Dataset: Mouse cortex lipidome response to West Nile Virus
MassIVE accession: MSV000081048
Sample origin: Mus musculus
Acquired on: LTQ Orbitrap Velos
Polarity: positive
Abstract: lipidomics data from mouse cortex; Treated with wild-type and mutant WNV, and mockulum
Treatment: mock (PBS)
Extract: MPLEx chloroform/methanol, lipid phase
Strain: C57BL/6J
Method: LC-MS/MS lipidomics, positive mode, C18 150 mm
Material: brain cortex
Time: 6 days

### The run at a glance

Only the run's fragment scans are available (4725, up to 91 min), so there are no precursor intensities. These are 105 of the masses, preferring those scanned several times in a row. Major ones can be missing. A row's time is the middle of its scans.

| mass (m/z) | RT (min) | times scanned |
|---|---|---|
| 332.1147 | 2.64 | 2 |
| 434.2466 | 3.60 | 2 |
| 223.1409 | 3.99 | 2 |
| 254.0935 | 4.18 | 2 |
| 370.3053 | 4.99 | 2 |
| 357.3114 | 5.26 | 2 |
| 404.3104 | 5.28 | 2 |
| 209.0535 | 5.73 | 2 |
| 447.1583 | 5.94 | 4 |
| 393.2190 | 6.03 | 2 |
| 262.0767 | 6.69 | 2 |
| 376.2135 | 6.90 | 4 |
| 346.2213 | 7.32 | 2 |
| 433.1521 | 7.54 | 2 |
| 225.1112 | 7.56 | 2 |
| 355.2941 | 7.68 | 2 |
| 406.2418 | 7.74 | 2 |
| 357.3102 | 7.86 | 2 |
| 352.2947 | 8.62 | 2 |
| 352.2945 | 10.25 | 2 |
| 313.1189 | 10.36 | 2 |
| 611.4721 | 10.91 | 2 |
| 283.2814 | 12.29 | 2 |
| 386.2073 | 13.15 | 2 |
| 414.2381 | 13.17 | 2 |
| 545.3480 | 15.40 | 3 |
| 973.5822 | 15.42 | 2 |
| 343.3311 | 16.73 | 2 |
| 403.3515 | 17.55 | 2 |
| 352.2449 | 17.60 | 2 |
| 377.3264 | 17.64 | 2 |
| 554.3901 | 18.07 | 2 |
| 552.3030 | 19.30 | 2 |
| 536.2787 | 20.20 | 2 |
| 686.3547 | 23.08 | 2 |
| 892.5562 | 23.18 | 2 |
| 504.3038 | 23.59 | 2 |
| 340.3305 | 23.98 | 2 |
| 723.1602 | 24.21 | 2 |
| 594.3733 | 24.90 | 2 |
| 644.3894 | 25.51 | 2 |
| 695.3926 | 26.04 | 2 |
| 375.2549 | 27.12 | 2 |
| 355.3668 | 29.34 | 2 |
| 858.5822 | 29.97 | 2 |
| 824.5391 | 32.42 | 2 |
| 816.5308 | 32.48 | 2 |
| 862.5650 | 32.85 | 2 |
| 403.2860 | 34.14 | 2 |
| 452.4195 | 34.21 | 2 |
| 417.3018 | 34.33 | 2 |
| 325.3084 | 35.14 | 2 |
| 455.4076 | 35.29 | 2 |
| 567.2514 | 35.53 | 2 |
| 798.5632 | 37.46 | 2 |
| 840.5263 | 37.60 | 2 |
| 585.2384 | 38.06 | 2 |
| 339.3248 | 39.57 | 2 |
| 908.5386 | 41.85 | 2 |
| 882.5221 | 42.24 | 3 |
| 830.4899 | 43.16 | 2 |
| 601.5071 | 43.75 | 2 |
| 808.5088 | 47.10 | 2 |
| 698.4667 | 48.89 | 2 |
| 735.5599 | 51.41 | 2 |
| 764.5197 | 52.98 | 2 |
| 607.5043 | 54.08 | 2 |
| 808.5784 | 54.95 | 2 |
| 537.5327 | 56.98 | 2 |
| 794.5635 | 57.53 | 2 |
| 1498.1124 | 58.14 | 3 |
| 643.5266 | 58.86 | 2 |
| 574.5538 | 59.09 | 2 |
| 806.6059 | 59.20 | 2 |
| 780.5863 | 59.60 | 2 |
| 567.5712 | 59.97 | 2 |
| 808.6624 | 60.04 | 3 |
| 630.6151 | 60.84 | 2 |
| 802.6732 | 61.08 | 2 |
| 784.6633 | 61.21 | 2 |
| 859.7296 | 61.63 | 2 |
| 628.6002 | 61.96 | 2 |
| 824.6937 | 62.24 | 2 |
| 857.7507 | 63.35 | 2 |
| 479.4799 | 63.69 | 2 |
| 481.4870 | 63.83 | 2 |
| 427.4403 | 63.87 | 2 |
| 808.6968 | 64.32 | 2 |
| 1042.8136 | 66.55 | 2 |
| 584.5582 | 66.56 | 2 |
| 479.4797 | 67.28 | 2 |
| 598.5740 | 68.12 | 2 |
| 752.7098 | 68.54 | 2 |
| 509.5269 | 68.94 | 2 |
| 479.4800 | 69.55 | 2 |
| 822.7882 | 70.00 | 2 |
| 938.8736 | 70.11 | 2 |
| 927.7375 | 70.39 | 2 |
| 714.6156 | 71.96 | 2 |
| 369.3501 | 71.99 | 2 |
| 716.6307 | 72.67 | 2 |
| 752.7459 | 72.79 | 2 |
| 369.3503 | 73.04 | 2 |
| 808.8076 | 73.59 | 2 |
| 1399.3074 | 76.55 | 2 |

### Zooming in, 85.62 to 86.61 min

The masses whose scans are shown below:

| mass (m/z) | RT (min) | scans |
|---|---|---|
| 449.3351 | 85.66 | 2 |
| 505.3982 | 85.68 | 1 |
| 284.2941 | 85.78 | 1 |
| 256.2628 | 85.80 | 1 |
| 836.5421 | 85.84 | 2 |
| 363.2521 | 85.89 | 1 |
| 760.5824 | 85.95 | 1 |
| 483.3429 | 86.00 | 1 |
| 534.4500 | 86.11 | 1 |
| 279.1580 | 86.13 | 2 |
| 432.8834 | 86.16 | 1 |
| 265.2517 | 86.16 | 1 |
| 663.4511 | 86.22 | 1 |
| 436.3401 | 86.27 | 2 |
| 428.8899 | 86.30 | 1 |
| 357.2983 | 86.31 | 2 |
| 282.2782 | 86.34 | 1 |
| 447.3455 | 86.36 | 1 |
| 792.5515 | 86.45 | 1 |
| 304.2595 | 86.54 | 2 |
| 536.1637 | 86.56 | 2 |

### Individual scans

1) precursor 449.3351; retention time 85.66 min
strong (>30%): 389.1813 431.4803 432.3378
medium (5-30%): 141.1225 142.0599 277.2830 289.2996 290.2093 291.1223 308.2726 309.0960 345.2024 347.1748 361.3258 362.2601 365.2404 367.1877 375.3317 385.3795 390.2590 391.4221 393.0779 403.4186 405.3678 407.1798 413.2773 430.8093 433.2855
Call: Ion formula probably C26H45N2O4+. This scan alone may not settle the call.

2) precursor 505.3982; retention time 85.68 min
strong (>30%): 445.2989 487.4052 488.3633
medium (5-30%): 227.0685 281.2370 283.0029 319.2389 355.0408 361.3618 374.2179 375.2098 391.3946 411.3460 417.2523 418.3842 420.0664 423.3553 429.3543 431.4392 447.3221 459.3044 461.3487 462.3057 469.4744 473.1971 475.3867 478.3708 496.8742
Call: Ion formula probably C30H53N2O4+. This scan alone may not settle the call.

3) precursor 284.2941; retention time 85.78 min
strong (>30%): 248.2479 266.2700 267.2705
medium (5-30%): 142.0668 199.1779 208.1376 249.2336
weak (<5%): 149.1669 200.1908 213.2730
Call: Ion formula probably C18H38NO+.

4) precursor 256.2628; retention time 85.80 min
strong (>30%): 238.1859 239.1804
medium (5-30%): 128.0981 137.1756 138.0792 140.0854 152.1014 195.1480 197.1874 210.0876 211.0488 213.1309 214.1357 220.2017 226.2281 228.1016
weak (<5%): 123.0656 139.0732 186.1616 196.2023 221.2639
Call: Ion formula probably C16H34NO+. This scan alone may not settle the call.

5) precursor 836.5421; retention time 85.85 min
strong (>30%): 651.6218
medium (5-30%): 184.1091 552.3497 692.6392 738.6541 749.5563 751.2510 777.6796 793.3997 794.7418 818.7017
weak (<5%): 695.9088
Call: Ion formula probably C46H79NO10P+. This scan alone may not settle the call.

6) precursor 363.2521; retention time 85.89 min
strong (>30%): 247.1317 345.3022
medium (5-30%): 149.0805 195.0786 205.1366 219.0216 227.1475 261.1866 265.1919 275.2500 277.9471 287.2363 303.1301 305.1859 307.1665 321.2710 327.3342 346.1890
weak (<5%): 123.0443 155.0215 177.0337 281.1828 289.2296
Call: Ion formula probably C22H35O4+.

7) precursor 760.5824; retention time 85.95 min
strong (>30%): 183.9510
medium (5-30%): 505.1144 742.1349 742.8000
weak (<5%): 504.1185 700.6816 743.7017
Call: Ion formula probably C42H83NO8P+. This scan alone may not settle the call. Much of the strong signal is not assigned to this ion.

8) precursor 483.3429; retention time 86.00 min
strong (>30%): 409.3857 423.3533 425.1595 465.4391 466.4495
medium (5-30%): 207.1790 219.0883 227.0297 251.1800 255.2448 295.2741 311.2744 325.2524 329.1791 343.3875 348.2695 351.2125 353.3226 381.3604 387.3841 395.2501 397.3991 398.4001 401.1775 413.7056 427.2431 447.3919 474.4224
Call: Ion formula probably C29H48NaO4+. This scan alone may not settle the call.

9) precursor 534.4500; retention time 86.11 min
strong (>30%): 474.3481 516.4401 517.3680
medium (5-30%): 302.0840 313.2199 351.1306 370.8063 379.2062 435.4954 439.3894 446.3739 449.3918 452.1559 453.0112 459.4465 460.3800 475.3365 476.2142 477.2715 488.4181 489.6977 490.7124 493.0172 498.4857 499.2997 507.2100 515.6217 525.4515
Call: Ion formula probably C33H60NO4+.

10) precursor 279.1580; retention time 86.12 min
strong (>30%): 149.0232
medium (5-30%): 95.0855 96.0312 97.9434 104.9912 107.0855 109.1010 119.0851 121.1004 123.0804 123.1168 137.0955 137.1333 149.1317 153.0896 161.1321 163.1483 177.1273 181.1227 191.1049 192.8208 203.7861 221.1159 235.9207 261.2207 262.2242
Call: Likely formula C16H22O4 ([M+H]+, ion C16H23O4+).
Candidates for C16H22O4 [M+H]+, with the chance of each: Dibutyl phthalate, CCCCOC(=O)c1ccccc1C(=O)OCCCC: 15%; Diisobutyl phthalate, CC(C)COC(=O)c1ccccc1C(=O)OCC(C)C: 4%; other: 81%
Peaks: 221.1159 C13H17O3+ (loss of C3H6O); 181.1227 C11H17O2+ (loss of C5H6O2); 177.1273 C12H17O+; 163.1483 C12H19+; 161.1321 C12H17+; 149.1317 C11H17+; 149.0232 C8H5O3+; 137.0955 C9H13O+; 123.1168 C9H15+; 123.0804 C8H11O+; 121.1004 C9H13+; 119.0851 C9H11+; 109.1010 C8H13+; 107.0855 C8H11+; 95.0855 C7H11+

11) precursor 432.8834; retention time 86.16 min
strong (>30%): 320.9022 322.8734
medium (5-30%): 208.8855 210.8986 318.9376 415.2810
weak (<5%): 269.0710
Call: Reads as inorganic or metal-containing ion. This scan alone may not settle the call.

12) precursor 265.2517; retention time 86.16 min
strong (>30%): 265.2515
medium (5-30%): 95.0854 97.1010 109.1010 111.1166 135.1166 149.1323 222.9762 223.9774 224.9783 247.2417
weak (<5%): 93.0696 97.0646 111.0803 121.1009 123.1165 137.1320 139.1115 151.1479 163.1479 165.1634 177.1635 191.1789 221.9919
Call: Composition C18H33O+; not identified further. Likely class: Fatty Acyls.
Peaks: 265.2515 precursor; 247.2417 C18H31+ (loss of H2O); 191.1789 C14H23+ (loss of C4H10O); 177.1635 C13H21+ (loss of C5H12O); 165.1634 C12H21+; 163.1479 C12H19+; 151.1479 C11H19+; 149.1323 C11H17+; 139.1115 C9H15O+; 137.1320 C10H17+; 135.1166 C10H15+; 123.1165 C9H15+; 121.1009 C9H13+; 111.1166 C8H15+; 111.0803 C7H11O+; 109.1010 C8H13+; 97.1010 C7H13+; 97.0646 C6H9O+; 95.0854 C7H11+; 93.0696 C7H9+

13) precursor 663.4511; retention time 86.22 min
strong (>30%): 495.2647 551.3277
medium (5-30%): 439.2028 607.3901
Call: Likely Tris(2,4-di-tert-butylphenyl)phosphate, CC(C)(C)c1ccc(OP(=O)(Oc2ccc(C(C)(C)C)cc2C(C)(C)C)Oc2ccc(C(C)(C)C)cc2C(C)(C)C)c(C(C)(C)C)c1 (C42H63O4P, [M+H]+). Likely class: Organic phosphoric acids and derivatives.
Candidates for C42H63O4P [M+H]+, with the chance of each: Tris(2,4-di-tert-butylphenyl)phosphate, CC(C)(C)c1ccc(OP(=O)(Oc2ccc(C(C)(C)C)cc2C(C)(C)C)Oc2ccc(C(C)(C)C)cc2C(C)(C)C)c(C(C)(C)C)c1: 80%; tris(3,5-ditert-butylphenyl) phosphate, CC(C)(C)c1cc(OP(=O)(Oc2cc(C(C)(C)C)cc(C(C)(C)C)c2)Oc2cc(C(C)(C)C)cc(C(C)(C)C)c2)cc(C(C)(C)C)c1: 4%; other: 16%
Peaks: 607.3901 C38H56O4P+ (loss of C4H8); 551.3277 C34H48O4P+; 495.2647 C30H40O4P+; 439.2028 C26H32O4P+

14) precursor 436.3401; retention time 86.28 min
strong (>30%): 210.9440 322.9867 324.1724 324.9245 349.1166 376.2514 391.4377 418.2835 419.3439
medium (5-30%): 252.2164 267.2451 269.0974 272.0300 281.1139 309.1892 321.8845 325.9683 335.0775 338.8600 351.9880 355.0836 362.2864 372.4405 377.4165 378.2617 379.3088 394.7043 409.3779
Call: Ion formula probably C26H46NO4+. Much of the strong signal is not assigned to this ion.

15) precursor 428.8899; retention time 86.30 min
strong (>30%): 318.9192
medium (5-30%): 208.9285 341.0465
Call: Composition C9H16Cl6O4P+; not identified further. This scan alone may not settle the call.

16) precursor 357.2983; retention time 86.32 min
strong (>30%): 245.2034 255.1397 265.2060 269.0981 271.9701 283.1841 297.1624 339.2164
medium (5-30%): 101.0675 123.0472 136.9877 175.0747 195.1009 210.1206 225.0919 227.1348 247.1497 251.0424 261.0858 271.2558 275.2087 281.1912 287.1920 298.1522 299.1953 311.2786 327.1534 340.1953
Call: Ion formula probably C21H41O4+. This scan alone may not settle the call.

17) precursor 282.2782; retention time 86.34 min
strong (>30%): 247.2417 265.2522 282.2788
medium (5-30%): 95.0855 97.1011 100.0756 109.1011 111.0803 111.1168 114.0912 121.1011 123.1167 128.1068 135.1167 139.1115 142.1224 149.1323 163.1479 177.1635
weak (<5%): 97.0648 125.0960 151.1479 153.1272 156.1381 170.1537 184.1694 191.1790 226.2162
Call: A weak lead: FA 18:1 amide, C18H35NO, [M+H]+.
Peaks: 282.2788 precursor; 265.2522 C18H33O+ (loss of NH3); 247.2417 C18H31+ (loss of H2O + NH3); 226.2162 C14H28NO+ (loss of C4H8); 184.1694 C11H22NO+ (loss of C7H14); 170.1537 C10H20NO+; 156.1381 C9H18NO+; 153.1272 C10H17O+; 151.1479 C11H19+; 149.1323 C11H17+; 142.1224 C8H16NO+; 139.1115 C9H15O+; 135.1167 C10H15+; 128.1068 C7H14NO+; 125.0960 C8H13O+; 123.1167 C9H15+; 121.1011 C9H13+; 114.0912 C6H12NO+; 111.1168 C8H15+; 111.0803 C7H11O+; 109.1011 C8H13+; 100.0756 C5H10NO+; 97.1011 C7H13+; 97.0648 C6H9O+; 95.0855 C7H11+

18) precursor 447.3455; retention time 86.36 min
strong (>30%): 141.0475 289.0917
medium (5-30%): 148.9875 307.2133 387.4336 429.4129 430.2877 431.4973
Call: Ion formula probably C28H47O4+. This scan alone may not settle the call. Much of the strong signal is not assigned to this ion.

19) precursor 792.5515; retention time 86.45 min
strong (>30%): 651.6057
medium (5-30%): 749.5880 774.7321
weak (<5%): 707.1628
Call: Composition C45H79NO8P+; not identified further. This scan alone may not settle the call. Much of the strong signal is not assigned to this ion.

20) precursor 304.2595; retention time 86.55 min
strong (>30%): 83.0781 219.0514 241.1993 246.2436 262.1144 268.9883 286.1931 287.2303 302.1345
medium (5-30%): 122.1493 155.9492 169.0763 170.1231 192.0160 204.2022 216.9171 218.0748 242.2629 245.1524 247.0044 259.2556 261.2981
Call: Composition C18H35NNaO+; not identified further. This ion alone may not settle the call.

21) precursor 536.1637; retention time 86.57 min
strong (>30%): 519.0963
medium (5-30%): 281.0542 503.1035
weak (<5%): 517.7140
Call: Reads as siloxane background ion. This scan alone may not settle the call.

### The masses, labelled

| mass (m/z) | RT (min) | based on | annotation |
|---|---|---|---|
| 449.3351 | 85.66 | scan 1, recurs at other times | tentatively C26H45N2O4+ (perhaps background, or a peak's tail) |
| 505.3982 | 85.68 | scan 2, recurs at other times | tentatively C30H53N2O4+ (perhaps background, or a peak's tail) |
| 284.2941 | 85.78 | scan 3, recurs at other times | tentatively C18H38NO+ (perhaps background, or a peak's tail) |
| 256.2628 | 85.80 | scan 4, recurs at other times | tentatively C16H34NO+ (perhaps background, or a peak's tail) |
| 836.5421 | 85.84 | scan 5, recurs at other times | tentatively C46H79NO10P+ (perhaps background, or a peak's tail) |
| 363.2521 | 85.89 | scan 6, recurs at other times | tentatively C22H35O4+ (perhaps background, or a peak's tail) |
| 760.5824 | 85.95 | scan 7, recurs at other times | tentatively C42H83NO8P+ (the spectrum may be mixed) (perhaps background, or a peak's tail) |
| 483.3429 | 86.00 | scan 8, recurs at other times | tentatively C29H48NaO4+ (perhaps background, or a peak's tail) |
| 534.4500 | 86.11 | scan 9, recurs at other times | tentatively C33H60NO4+ (perhaps background, or a peak's tail) |
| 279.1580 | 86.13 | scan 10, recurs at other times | probably C16H22O4 [M+H]+ (perhaps background, or a peak's tail) |
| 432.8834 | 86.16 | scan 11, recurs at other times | probably an inorganic or metal-containing ion (perhaps background, or a peak's tail) |
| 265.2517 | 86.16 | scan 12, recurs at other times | C18H33O+ (perhaps background, or a peak's tail) |
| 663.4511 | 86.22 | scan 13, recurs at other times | likely Tris(2,4-di-tert-butylphenyl)phosphate, C42H63O4P [M+H]+, usually a lab contaminant (perhaps background, or a peak's tail) |
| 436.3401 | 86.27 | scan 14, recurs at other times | tentatively C26H46NO4+ (the spectrum may be mixed) (perhaps background, or a peak's tail) |
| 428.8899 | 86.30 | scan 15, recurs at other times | probably C9H16Cl6O4P+ (perhaps background, or a peak's tail) |
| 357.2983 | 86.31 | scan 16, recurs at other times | tentatively C21H41O4+ (perhaps background, or a peak's tail) |
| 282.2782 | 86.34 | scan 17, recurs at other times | tentatively FA 18:1 amide, C18H35NO [M+H]+, usually a lab contaminant (perhaps background, or a peak's tail) |
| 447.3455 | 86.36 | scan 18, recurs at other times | tentatively C28H47O4+ (the spectrum may be mixed) (perhaps background, or a peak's tail) |
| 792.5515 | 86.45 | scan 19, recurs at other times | probably C45H79NO8P+ (the spectrum may be mixed) (perhaps background, or a peak's tail) |
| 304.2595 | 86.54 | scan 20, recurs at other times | probably C18H35NNaO+ (perhaps background, or a peak's tail) |
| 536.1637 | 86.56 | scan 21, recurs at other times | probably a siloxane background ion (perhaps background, or a peak's tail) |